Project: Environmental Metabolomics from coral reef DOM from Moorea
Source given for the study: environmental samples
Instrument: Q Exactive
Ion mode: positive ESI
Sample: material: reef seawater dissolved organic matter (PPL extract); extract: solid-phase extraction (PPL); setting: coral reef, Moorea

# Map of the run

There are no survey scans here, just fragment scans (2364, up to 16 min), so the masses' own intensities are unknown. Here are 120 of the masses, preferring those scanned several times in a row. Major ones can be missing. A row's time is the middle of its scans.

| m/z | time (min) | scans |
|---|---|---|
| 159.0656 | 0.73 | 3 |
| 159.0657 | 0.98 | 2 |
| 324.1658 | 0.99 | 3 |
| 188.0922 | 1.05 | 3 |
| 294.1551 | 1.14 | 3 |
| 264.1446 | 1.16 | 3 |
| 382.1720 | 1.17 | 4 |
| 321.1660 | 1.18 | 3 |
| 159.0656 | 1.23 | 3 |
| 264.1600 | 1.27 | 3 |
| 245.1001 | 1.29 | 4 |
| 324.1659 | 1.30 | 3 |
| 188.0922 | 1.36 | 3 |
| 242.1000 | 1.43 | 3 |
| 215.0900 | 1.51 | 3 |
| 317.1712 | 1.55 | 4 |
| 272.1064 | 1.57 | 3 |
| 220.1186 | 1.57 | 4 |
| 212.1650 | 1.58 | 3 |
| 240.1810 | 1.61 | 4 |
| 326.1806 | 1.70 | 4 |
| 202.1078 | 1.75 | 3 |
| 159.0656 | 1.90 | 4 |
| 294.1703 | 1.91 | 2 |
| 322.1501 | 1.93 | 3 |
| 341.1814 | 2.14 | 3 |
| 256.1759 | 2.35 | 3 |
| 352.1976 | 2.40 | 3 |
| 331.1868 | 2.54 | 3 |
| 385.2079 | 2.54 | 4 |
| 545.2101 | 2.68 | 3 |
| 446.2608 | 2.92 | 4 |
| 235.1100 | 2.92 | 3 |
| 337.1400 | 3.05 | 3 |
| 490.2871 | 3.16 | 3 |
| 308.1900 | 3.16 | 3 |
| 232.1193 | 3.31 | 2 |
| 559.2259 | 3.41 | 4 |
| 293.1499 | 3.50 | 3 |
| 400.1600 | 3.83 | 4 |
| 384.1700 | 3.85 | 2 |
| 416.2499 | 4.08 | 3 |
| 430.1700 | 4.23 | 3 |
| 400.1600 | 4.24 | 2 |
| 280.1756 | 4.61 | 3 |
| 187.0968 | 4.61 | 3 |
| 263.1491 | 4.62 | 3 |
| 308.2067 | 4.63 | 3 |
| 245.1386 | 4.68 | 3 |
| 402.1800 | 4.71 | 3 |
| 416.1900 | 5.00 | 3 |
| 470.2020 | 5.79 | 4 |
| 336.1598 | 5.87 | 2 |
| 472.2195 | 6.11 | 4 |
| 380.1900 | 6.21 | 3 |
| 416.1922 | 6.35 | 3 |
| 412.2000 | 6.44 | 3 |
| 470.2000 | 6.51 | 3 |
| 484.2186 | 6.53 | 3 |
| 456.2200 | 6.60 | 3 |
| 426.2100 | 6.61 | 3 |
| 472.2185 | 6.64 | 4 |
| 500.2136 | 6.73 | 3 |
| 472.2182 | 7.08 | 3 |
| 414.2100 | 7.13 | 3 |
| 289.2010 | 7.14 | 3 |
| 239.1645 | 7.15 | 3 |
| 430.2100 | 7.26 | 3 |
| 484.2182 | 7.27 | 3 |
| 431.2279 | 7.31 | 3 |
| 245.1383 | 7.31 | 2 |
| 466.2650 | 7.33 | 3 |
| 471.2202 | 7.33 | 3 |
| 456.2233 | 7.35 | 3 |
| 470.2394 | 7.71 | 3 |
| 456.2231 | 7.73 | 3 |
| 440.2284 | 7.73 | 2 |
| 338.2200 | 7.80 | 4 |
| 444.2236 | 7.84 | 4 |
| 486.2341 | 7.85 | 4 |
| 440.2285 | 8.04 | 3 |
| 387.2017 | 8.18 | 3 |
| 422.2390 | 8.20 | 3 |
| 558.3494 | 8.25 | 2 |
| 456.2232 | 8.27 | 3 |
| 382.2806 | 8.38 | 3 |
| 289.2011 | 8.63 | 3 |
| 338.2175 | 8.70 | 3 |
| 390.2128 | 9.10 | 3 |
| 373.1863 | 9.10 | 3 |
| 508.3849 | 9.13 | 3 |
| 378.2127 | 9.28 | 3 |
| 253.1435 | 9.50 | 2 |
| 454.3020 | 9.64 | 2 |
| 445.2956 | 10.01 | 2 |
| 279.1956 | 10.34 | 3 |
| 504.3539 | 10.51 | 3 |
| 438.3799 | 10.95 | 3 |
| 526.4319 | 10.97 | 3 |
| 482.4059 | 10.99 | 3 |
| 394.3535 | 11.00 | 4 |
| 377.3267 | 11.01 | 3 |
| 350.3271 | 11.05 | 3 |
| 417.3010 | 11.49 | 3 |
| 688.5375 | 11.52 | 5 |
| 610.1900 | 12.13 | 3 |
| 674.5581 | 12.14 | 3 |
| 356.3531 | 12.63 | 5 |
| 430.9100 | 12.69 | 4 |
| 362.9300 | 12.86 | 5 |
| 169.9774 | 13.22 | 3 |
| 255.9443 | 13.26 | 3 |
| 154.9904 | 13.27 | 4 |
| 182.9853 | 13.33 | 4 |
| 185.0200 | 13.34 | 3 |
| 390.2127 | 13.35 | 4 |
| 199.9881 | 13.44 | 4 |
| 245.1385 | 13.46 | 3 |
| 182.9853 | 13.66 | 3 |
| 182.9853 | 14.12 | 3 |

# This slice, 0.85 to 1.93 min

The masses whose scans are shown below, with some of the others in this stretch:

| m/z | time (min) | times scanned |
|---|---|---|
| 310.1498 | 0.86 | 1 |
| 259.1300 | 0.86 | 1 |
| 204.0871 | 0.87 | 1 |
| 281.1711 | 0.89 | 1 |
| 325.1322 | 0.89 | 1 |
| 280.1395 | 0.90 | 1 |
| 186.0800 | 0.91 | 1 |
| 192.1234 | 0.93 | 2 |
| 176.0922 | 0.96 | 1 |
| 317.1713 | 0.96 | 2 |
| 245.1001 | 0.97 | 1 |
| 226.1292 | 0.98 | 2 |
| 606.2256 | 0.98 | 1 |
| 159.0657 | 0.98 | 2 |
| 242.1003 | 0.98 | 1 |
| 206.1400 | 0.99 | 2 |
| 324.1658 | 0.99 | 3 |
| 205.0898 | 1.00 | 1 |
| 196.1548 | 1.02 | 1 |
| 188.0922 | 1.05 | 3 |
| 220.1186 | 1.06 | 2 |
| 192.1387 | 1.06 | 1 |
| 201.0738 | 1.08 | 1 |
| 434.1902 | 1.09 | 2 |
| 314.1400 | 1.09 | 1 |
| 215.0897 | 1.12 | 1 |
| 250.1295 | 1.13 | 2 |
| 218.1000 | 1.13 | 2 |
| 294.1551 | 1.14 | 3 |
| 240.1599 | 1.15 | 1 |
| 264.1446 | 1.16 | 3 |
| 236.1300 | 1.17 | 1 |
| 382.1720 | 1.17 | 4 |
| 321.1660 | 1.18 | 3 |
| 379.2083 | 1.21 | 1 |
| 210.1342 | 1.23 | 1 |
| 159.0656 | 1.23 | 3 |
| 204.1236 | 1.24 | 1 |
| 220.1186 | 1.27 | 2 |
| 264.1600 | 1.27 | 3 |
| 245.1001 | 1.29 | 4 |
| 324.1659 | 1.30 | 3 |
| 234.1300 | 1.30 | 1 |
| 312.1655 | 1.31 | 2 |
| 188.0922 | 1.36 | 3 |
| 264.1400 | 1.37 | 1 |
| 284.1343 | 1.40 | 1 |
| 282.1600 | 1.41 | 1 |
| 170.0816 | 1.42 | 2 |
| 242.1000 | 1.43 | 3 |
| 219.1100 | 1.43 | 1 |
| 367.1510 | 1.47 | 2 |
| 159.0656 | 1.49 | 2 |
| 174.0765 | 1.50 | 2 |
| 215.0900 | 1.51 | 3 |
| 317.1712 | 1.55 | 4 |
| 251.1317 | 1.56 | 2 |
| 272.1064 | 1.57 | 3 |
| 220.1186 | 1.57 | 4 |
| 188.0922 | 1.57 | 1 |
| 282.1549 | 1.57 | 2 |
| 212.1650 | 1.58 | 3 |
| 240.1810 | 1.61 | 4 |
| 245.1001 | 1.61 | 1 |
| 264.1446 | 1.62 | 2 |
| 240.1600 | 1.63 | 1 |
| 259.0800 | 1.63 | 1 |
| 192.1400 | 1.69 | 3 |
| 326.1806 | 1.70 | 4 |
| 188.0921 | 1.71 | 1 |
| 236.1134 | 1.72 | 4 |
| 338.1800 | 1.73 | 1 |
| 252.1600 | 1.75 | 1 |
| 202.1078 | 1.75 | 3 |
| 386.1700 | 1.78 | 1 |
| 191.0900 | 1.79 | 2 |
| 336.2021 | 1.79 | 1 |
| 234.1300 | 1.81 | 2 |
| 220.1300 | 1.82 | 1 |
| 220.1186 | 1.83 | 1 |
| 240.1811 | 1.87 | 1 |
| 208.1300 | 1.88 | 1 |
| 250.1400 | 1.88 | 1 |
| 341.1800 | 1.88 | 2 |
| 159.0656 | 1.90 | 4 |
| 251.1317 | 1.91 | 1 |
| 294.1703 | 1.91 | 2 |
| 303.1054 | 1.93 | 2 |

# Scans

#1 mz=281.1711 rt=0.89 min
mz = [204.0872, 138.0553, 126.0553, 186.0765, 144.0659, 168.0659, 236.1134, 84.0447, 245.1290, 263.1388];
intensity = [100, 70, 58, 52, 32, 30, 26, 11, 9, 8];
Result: Likely formula C11H21NO6 ([M+NH4]+, ion C11H25N2O6+).
Fragment ions:
84.0447 = C4H6NO+
126.0553 = C6H8NO2+
138.0553 = C7H8NO2+
144.0659 = C6H10NO3+
168.0659 = C8H10NO3+
186.0765 = C8H12NO4+
204.0872 = C8H14NO5+
236.1134 = C9H18NO6+ loss of C2H7N
Ranked candidates for C11H21NO6 [M+NH4]+:
CC(=O)NC1C(OC(C)C)OC(CO)C(O)C1O: 41%
CCCOC1OC(CO)C(O)C(O)C1NC(C)=O: 26%
other: 33%

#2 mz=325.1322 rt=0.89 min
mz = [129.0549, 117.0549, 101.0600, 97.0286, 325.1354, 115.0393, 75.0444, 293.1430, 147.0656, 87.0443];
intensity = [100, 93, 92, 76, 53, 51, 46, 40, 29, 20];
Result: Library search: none. Tentative formulas, best first: C13H25O7S+, score 0.41. Fragments with one fitting formula: 147.0656 C6H11O4+, 129.0549 C6H9O3+, 117.0549 C5H9O3+, 115.0393 C5H7O3+, 101.0600 C5H9O2+, 97.0286 C5H5O2+, 87.0443 C4H7O2+, 75.0444 C3H7O2+.

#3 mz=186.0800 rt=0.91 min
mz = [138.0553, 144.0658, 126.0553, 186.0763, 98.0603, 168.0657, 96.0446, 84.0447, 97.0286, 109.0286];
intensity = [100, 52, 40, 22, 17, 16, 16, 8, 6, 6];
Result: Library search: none. No confident formula.

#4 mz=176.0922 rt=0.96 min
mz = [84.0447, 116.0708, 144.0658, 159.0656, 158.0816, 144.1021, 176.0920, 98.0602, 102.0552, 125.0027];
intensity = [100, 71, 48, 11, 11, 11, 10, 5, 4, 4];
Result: [M+H]+ of C7H13NO4; best candidate, uncertain: dimethyl 2-aminopentanedioate, COC(=O)CCC(N)C(=O)OC. Class: Carboxylic acids and derivatives.
Fragment ions:
84.0447 = C4H6NO+ loss of C3H8O3
98.0602 = C5H8NO+ loss of C2H6O3
116.0708 = C5H10NO2+ loss of C2H4O2
144.0658 = C6H10NO3+ loss of CH4O
158.0816 = C7H12NO3+ loss of H2O
159.0656 = C7H11O4+ loss of NH3
176.0920 = C7H14NO4+ (precursor)
Ranked candidates for C7H13NO4 [M+H]+:
dimethyl 2-aminopentanedioate, COC(=O)CCC(N)C(=O)OC: 70%
other: 30%

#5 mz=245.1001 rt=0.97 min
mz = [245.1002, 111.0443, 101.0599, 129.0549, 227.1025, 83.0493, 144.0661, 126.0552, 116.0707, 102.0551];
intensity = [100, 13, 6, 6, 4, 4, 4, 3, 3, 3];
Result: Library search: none. No confident formula. Fragments with one fitting formula: 126.0552 C6H8NO2+, 116.0707 C5H10NO2+, 102.0551 C4H8NO2+, 101.0599 C5H9O2+, 83.0493 C5H7O+.

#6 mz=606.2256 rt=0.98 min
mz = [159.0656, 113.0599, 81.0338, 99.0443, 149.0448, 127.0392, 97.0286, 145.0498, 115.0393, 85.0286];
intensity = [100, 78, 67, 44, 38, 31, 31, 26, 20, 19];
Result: Likely formula C22H36O18 ([M+NH4]+, ion C22H40NO18+).
Fragment ions:
81.0338 = C5H5O+
85.0286 = C4H5O2+
97.0286 = C5H5O2+
99.0443 = C5H7O2+
113.0599 = C6H9O2+
115.0393 = C5H7O3+
127.0392 = C6H7O3+
145.0498 = C6H9O4+
149.0448 = C5H9O5+
159.0656 = C7H11O4+

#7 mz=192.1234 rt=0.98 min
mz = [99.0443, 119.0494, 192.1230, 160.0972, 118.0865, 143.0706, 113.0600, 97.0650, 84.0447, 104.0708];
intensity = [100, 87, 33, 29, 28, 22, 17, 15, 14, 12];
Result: Likely formula C8H17NO4 ([M+H]+, ion C8H18NO4+).
Fragment ions:
84.0447 = C4H6NO+
97.0650 = C6H9O+
99.0443 = C5H7O2+
104.0708 = C4H10NO2+ loss of C4H8O2
113.0600 = C6H9O2+
118.0865 = C5H12NO2+ loss of C3H6O2
143.0706 = C7H11O3+
160.0972 = C7H14NO3+ loss of CH4O
192.1230 = C8H18NO4+ (precursor)

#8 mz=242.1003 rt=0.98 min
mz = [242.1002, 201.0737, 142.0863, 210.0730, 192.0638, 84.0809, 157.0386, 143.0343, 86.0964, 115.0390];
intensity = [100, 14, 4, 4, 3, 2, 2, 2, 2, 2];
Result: Ion formula probably C9H17NNaO5+. This scan alone may not settle the call.
Fragment ions:
84.0809 = C5H10N+
86.0964 = C5H12N+
115.0390 = C5H7O3+
142.0863 = C7H12NO2+
143.0343 = C6H7O4+
201.0737 = C7H14NaO5+ loss of C2H3N
242.1002 = C9H17NNaO5+ (precursor)

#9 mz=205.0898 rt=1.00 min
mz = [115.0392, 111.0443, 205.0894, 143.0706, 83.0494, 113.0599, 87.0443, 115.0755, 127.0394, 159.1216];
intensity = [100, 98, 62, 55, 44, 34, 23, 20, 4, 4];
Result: Ion formula probably C9H17O3S+.
Fragment ions:
83.0494 = C5H7O+
87.0443 = C4H7O2+
111.0443 = C6H7O2+
113.0599 = C6H9O2+ loss of C3H8OS
115.0392 = C5H7O3+ loss of C4H10S
115.0755 = C6H11O2+ loss of C3H6OS
127.0394 = C6H7O3+
143.0706 = C7H11O3+ loss of C2H6S
205.0894 = C9H17O3S+ (precursor)
Ranked candidates for C9H17O3S [M]+:
COC(=O)CCC(=O)CC[S+](C)C (in silico): 14%
other: 86%

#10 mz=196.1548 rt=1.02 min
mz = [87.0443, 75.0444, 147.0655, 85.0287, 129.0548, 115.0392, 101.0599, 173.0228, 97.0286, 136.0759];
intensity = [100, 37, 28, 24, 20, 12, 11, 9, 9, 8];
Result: Ion formula probably C8H22NO4+.
Fragment ions:
75.0444 = C3H7O2+
85.0287 = C4H5O2+
87.0443 = C4H7O2+
101.0599 = C5H9O2+

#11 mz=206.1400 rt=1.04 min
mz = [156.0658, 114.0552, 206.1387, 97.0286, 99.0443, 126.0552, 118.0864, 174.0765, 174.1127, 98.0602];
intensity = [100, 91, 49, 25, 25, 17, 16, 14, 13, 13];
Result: Composition C9H20NO4+; not identified further.

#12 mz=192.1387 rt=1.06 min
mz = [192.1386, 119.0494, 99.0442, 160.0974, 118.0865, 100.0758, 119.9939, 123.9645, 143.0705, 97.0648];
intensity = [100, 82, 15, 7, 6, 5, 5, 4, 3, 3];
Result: Composition C12H18NO+; not identified further. This scan alone may not settle the call.
Fragment ions:
100.0758 = C5H10NO+ loss of C7H8
119.0494 = C8H7O+ loss of C4H11N
192.1386 = C12H18NO+ (precursor)

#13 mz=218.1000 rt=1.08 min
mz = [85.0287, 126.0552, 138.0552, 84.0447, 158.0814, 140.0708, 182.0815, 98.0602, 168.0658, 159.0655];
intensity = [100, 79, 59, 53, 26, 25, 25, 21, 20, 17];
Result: Likely formula C9H15NO5 ([M+H]+, ion C9H16NO5+).
Fragment ions:
84.0447 = C4H6NO+
85.0287 = C4H5O2+
98.0602 = C5H8NO+
126.0552 = C6H8NO2+ loss of C3H8O3
138.0552 = C7H8NO2+
140.0708 = C7H10NO2+ loss of C2H6O3
158.0814 = C7H12NO3+ loss of C2H4O2
159.0655 = C7H11O4+ loss of C2H5NO
168.0658 = C8H10NO3+
182.0815 = C9H12NO3+ loss of 2 H2O

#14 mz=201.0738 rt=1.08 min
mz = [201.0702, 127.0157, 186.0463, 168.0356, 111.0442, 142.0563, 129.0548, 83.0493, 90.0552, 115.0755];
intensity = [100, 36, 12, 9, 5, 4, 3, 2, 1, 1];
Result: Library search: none. No confident formula. Fragments with one fitting formula: 129.0548 C6H9O3+.

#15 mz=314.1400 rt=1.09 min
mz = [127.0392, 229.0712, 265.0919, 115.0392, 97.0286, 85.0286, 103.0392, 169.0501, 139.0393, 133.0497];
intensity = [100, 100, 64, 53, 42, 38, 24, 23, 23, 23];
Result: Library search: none. No confident formula. Fragments with one fitting formula: 169.0501 C8H9O4+, 139.0393 C7H7O3+, 133.0497 C5H9O4+, 127.0392 C6H7O3+, 115.0392 C5H7O3+, 103.0392 C4H7O3+, 97.0286 C5H5O2+, 85.0286 C4H5O2+.

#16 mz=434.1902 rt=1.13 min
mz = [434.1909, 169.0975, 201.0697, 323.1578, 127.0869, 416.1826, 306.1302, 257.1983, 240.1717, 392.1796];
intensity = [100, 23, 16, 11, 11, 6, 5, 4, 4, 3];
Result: Likely formula C17H31N5O4S2 ([M+H]+, ion C17H32N5O4S2+).
Fragment ions:
127.0869 = C6H11N2O+
169.0975 = C8H13N2O2+
240.1717 = C12H22N3O2+
257.1983 = C12H25N4O2+
306.1302 = C12H24N3O2S2+
323.1578 = C12H27N4O2S2+
392.1796 = C15H30N5O3S2+ loss of C2H2O
434.1909 = C17H32N5O4S2+ (precursor)

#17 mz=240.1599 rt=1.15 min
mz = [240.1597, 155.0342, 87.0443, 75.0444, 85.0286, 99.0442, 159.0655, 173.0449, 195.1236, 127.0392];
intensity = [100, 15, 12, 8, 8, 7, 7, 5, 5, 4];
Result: Ion formula probably C13H22NO3+. This scan alone may not settle the call.
Fragment ions:
75.0444 = C3H7O2+
85.0286 = C4H5O2+
87.0443 = C4H7O2+
99.0442 = C5H7O2+
127.0392 = C6H7O3+
240.1597 = C13H22NO3+ (precursor)

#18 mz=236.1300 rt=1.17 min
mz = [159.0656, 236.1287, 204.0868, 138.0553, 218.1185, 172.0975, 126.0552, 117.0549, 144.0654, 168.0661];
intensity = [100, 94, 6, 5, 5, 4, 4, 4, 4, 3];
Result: Ion formula probably C13H18NO3+.

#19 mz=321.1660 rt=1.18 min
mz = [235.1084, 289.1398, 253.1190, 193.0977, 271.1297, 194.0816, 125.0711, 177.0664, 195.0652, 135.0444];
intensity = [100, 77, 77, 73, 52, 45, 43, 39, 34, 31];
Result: Likely formula C13H24N2O7 ([M+H]+, ion C13H25N2O7+).
Fragment ions:
125.0711 = C6H9N2O+
135.0444 = C8H7O2+
193.0977 = C10H13N2O2+
194.0816 = C10H12NO3+
195.0652 = C10H11O4+
235.1084 = C12H15N2O3+
253.1190 = C12H17N2O4+
271.1297 = C12H19N2O5+
289.1398 = C12H21N2O6+ loss of CH4O

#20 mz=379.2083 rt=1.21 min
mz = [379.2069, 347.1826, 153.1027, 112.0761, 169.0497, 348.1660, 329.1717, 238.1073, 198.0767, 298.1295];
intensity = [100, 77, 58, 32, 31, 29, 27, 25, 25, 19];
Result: Composition C16H31N2O8+; not identified further. Another ion of the same compound would help confirm this.
Fragment ions:
112.0761 = C6H10NO+
153.1027 = C8H13N2O+
169.0497 = C8H9O4+
198.0767 = C9H12NO4+
298.1295 = C14H20NO6+
329.1717 = C15H25N2O6+
347.1826 = C15H27N2O7+ loss of CH4O
348.1660 = C15H26NO8+ loss of CH5N
379.2069 = C16H31N2O8+ (precursor)

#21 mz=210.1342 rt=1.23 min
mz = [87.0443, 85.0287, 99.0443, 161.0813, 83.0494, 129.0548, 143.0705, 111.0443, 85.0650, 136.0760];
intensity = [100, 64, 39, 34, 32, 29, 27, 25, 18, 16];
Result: Likely formula C8H16O5 ([M+NH4]+, ion C8H20NO5+).
Fragment ions:
83.0494 = C5H7O+
85.0287 = C4H5O2+
85.0650 = C5H9O+
87.0443 = C4H7O2+
99.0443 = C5H7O2+
111.0443 = C6H7O2+
129.0548 = C6H9O3+
143.0705 = C7H11O3+
161.0813 = C7H13O4+

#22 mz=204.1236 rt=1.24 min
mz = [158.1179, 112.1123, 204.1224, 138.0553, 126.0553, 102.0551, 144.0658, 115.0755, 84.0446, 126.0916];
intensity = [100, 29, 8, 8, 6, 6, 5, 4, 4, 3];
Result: Composition C9H18NO4+; not identified further.
Fragment ions:
102.0551 = C4H8NO2+
112.1123 = C7H14N+ loss of C2H4O4
115.0755 = C6H11O2+ loss of C3H7NO2
126.0553 = C6H8NO2+
138.0553 = C7H8NO2+
144.0658 = C6H10NO3+ loss of C3H8O
158.1179 = C8H16NO2+ loss of CH2O2
204.1224 = C9H18NO4+ (precursor)

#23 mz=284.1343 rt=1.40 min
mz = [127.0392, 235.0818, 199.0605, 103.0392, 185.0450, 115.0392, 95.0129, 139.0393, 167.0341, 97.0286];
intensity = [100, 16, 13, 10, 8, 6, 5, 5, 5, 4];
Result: Likely formula C10H18O8 ([M+NH4]+, ion C10H22NO8+).
Fragment ions:
95.0129 = C5H3O2+
97.0286 = C5H5O2+
103.0392 = C4H7O3+
115.0392 = C5H7O3+
127.0392 = C6H7O3+
139.0393 = C7H7O3+
167.0341 = C8H7O4+
185.0450 = C8H9O5+
199.0605 = C9H11O5+
235.0818 = C9H15O7+
Ranked candidates for C10H18O8 [M+NH4]+:
COC(=O)C1(OC)CC(O)C(O)C(C(O)CO)O1 (in silico): 16%
COC1(C(=O)O)CC(O)CC(C(O)C(O)CO)O1: 4%
other: 80%

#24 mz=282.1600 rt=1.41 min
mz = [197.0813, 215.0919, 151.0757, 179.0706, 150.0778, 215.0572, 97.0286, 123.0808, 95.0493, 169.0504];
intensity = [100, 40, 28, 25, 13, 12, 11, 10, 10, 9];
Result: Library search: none. No confident formula. Fragments with one fitting formula: 123.0808 C8H11O+, 95.0493 C6H7O+.

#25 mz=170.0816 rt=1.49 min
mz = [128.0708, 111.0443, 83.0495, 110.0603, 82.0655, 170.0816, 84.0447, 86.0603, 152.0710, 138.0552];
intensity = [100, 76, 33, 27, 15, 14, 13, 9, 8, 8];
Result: Composition C8H12NO3+; not identified further. Possibly formed in the source.
Fragment ions:
82.0655 = C5H8N+ loss of C3H4O3
83.0495 = C5H7O+ loss of C3H5NO2
84.0447 = C4H6NO+ loss of C4H6O2
86.0603 = C4H8NO+ loss of C4H4O2
110.0603 = C6H8NO+ loss of C2H4O2
111.0443 = C6H7O2+ loss of C2H5NO
128.0708 = C6H10NO2+ loss of C2H2O
138.0552 = C7H8NO2+ loss of CH4O
152.0710 = C8H10NO2+ loss of H2O
170.0816 = C8H12NO3+ (precursor)

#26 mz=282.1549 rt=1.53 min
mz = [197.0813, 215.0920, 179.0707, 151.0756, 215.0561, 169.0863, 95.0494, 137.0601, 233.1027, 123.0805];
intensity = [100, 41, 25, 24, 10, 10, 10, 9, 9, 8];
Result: Ion formula probably C11H24NO7+.
Fragment ions:
95.0494 = C6H7O+
123.0805 = C8H11O+
137.0601 = C8H9O2+
151.0756 = C9H11O2+
169.0863 = C9H13O3+
179.0707 = C10H11O3+
197.0813 = C10H13O4+
215.0920 = C10H15O5+
233.1027 = C10H17O6+

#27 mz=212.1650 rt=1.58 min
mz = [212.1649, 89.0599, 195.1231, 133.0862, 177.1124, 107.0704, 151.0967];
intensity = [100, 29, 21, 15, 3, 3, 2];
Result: Ion formula probably C12H22NO2+.

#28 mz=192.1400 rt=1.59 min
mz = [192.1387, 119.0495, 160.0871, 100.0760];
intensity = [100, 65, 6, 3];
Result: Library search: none. No confident formula. Fragments with one fitting formula: 100.0760 C5H10NO+.

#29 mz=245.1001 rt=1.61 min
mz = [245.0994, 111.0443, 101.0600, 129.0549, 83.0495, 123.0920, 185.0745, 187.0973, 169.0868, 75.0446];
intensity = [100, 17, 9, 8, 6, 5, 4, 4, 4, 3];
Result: Likely formula C9H18O6 ([M+Na]+, ion C9H18NaO6+). This scan alone may not settle the call.
Fragment ions:
75.0446 = C3H7O2+
83.0495 = C5H7O+
101.0600 = C5H9O2+
111.0443 = C6H7O2+
129.0549 = C6H9O3+
169.0868 = C9H13O3+
187.0973 = C9H15O4+
245.0994 = C9H18NaO6+ (precursor)

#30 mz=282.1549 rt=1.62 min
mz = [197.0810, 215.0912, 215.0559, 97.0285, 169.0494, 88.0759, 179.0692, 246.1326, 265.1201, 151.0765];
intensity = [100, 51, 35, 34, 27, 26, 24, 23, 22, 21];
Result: Ion formula probably C11H24NO7+.
Fragment ions:
97.0285 = C5H5O2+
151.0765 = C9H11O2+
169.0494 = C8H9O4+
197.0810 = C10H13O4+
215.0912 = C10H15O5+

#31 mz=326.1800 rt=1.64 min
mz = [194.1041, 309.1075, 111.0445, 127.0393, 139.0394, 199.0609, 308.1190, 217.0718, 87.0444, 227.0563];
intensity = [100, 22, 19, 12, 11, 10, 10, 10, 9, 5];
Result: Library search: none. No confident formula. Fragments with one fitting formula: 139.0394 C7H7O3+, 127.0393 C6H7O3+, 111.0445 C6H7O2+, 87.0444 C4H7O2+.

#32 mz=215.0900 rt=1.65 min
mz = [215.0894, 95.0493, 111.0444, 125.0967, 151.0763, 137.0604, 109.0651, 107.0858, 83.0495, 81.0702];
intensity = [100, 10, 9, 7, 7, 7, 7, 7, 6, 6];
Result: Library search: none. No confident formula. Fragments with one fitting formula: 125.0967 C8H13O+, 111.0444 C6H7O2+, 109.0651 C7H9O+, 107.0858 C8H11+, 95.0493 C6H7O+, 83.0495 C5H7O+, 81.0702 C6H9+.

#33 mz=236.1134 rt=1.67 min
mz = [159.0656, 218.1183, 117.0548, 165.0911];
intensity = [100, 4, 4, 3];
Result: [M+NH4]+ of C9H14O6, probably triacetin, CC(=O)OCC(COC(C)=O)OC(C)=O.
Fragment ions:
159.0656 = C7H11O4+ loss of C2H7NO2
Ranked candidates for C9H14O6 [M+NH4]+:
triacetin, CC(=O)OCC(COC(C)=O)OC(C)=O: 79%
1,1-diacetyloxypropan-2-yl acetate, CC(=O)OC(C)C(OC(C)=O)OC(C)=O: 4%
other: 17%

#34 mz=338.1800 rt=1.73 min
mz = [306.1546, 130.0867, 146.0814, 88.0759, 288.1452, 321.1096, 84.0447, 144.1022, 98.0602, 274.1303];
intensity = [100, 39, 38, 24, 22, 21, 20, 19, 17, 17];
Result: Likely formula C14H27NO8 ([M+H]+, ion C14H28NO8+).
Fragment ions:
84.0447 = C4H6NO+
88.0759 = C4H10NO+
98.0602 = C5H8NO+
130.0867 = C6H12NO2+
144.1022 = C7H14NO2+
146.0814 = C6H12NO3+
288.1452 = C13H22NO6+
306.1546 = C13H24NO7+ loss of CH4O

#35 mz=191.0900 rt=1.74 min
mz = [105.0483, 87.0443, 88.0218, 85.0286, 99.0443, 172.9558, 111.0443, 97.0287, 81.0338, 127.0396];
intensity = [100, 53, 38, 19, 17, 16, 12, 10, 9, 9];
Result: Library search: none. No confident formula. Fragments with one fitting formula: 99.0443 C5H7O2+, 87.0443 C4H7O2+, 85.0286 C4H5O2+.

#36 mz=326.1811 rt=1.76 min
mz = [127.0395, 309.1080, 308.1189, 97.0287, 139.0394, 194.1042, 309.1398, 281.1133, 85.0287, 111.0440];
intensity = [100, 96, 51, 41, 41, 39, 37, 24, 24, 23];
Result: Ion formula probably C13H28NO8+. This spectrum alone may not be enough to confirm it.
Fragment ions:
85.0287 = C4H5O2+
97.0287 = C5H5O2+
111.0440 = C6H7O2+
127.0395 = C6H7O3+
139.0394 = C7H7O3+
Ranked candidates for C13H27NO8 [M+H]+:
NC(=O)OCCOCCOCCOCCOCCOCCO: 41%
other: 59%

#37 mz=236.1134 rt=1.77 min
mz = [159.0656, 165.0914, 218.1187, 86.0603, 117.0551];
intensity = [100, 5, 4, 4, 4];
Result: [M+NH4]+ of C9H14O6, probably triacetin, CC(=O)OCC(COC(C)=O)OC(C)=O.
Fragment ions:
159.0656 = C7H11O4+ loss of C2H7NO2
Ranked candidates for C9H14O6 [M+NH4]+:
triacetin, CC(=O)OCC(COC(C)=O)OC(C)=O: 80%
1,1-diacetyloxypropan-2-yl acetate, CC(=O)OC(C)C(OC(C)=O)OC(C)=O: 4%
other: 16%

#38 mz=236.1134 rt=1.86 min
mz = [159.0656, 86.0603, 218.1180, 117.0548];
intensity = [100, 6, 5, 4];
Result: [M+NH4]+ of C9H14O6, probably triacetin, CC(=O)OCC(COC(C)=O)OC(C)=O.
Fragment ions:
159.0656 = C7H11O4+ loss of C2H7NO2
Ranked candidates for C9H14O6 [M+NH4]+:
triacetin, CC(=O)OCC(COC(C)=O)OC(C)=O: 80%
1,1-diacetyloxypropan-2-yl acetate, CC(=O)OC(C)C(OC(C)=O)OC(C)=O: 4%
other: 16%

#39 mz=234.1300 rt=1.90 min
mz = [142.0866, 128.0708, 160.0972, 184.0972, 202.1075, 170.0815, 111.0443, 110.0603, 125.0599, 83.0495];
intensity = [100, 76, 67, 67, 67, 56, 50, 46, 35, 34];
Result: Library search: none. No confident formula.

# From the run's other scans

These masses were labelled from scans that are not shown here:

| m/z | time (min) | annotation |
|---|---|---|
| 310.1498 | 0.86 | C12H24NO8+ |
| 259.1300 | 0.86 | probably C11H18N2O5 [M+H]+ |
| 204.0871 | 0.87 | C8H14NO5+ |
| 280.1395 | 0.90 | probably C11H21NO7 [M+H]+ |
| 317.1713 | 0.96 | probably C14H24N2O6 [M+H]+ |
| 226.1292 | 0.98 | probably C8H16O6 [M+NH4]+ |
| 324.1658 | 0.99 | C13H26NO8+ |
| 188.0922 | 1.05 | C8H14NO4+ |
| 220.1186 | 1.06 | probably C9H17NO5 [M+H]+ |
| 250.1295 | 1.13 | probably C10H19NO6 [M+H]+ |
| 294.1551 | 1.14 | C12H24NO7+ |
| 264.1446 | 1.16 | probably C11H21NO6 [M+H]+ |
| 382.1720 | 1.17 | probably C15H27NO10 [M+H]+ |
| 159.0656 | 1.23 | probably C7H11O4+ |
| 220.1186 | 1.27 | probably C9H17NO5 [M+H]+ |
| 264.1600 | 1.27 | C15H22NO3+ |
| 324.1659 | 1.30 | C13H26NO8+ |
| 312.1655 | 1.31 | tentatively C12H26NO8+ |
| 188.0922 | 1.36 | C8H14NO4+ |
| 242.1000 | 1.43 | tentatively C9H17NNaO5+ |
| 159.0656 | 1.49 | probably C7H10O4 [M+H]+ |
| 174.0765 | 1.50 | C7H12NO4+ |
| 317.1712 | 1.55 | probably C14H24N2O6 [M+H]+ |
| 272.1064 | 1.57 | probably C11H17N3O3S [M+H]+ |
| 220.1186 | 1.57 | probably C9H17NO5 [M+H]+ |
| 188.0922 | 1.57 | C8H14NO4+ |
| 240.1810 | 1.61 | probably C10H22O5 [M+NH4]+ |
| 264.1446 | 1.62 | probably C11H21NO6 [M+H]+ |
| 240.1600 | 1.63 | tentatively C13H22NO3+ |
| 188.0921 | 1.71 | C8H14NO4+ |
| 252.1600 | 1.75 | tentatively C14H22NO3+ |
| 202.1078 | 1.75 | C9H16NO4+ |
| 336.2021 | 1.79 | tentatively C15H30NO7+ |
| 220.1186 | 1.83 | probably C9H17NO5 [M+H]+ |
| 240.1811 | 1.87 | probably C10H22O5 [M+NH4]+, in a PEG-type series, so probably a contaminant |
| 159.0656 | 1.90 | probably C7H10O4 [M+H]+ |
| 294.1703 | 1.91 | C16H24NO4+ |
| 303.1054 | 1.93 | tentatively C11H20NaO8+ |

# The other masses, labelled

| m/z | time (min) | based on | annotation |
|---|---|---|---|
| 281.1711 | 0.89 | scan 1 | probably C11H21NO6 [M+NH4]+ |
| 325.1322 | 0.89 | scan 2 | unlabelled |
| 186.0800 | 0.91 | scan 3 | unlabelled |
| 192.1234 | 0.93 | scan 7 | probably C8H17NO4 [M+H]+ |
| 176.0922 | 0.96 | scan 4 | tentatively dimethyl 2-aminopentanedioate, C7H13NO4 [M+H]+ |
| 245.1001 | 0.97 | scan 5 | unlabelled |
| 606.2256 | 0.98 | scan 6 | probably C22H36O18 [M+NH4]+ |
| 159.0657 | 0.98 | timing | probably [M+H-NH3]+ of the molecule that gives 176.0922 (tentatively dimethyl 2-aminopentanedioate) |
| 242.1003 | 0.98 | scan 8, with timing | probably [M+Na]+ of the molecule that gives 220.1186 (C9H17NO5) |
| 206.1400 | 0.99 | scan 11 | probably C9H20NO4+ |
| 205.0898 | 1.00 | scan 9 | tentatively C9H17O3S+ |
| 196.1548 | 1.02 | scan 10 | tentatively C8H22NO4+ |
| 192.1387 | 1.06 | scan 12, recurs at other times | probably C12H18NO+ (perhaps background, or a peak's tail) |
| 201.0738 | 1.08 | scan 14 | unlabelled |
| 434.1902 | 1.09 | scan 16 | probably C17H31N5O4S2 [M+H]+ |
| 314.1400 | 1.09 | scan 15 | unlabelled |
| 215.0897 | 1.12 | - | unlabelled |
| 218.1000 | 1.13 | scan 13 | probably C9H15NO5 [M+H]+ |
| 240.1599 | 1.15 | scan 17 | tentatively C13H22NO3+ |
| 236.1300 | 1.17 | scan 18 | tentatively C13H18NO3+ |
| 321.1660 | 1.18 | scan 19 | probably C13H24N2O7 [M+H]+ |
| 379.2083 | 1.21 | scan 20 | probably C16H31N2O8+ |
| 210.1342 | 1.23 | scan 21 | probably C8H16O5 [M+NH4]+ |
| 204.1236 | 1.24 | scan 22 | C9H18NO4+ |
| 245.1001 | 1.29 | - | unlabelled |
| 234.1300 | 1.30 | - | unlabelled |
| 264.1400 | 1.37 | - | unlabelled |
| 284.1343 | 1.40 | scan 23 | probably C10H18O8 [M+NH4]+ |
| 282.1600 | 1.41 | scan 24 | unlabelled |
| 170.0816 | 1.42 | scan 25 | C8H12NO3+ |
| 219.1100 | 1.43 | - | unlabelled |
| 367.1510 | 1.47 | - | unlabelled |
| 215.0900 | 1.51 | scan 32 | unlabelled |
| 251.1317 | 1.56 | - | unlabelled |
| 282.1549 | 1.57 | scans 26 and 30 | tentatively C11H24NO7+ |
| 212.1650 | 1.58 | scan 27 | tentatively C12H22NO2+ |
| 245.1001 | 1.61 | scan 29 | probably C9H18O6 [M+Na]+ |
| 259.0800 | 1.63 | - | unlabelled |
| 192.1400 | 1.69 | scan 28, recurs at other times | unlabelled (perhaps background, or a peak's tail) |
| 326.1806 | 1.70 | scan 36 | tentatively C13H28NO8+ |
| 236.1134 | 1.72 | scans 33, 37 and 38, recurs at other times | likely triacetin, C9H14O6 [M+NH4]+ (perhaps background, or a peak's tail) |
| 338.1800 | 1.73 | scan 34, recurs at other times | probably C14H27NO8 [M+H]+ (perhaps background, or a peak's tail) |
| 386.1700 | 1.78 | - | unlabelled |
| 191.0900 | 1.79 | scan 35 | unlabelled |
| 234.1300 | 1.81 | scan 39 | unlabelled |
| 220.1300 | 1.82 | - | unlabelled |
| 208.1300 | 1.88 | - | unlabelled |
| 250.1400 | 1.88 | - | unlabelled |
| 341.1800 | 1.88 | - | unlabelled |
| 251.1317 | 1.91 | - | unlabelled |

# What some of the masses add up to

- At 0.96 min, 2 masses probably come from one molecule, tentatively dimethyl 2-aminopentanedioate (C7H13NO4): 176.0922 [M+H]+ and 159.0657 [M+H-NH3]+.
- At 1.06 min, 2 masses probably come from one molecule, C9H17NO5: 220.1186 [M+H]+ and 242.1003 [M+Na]+.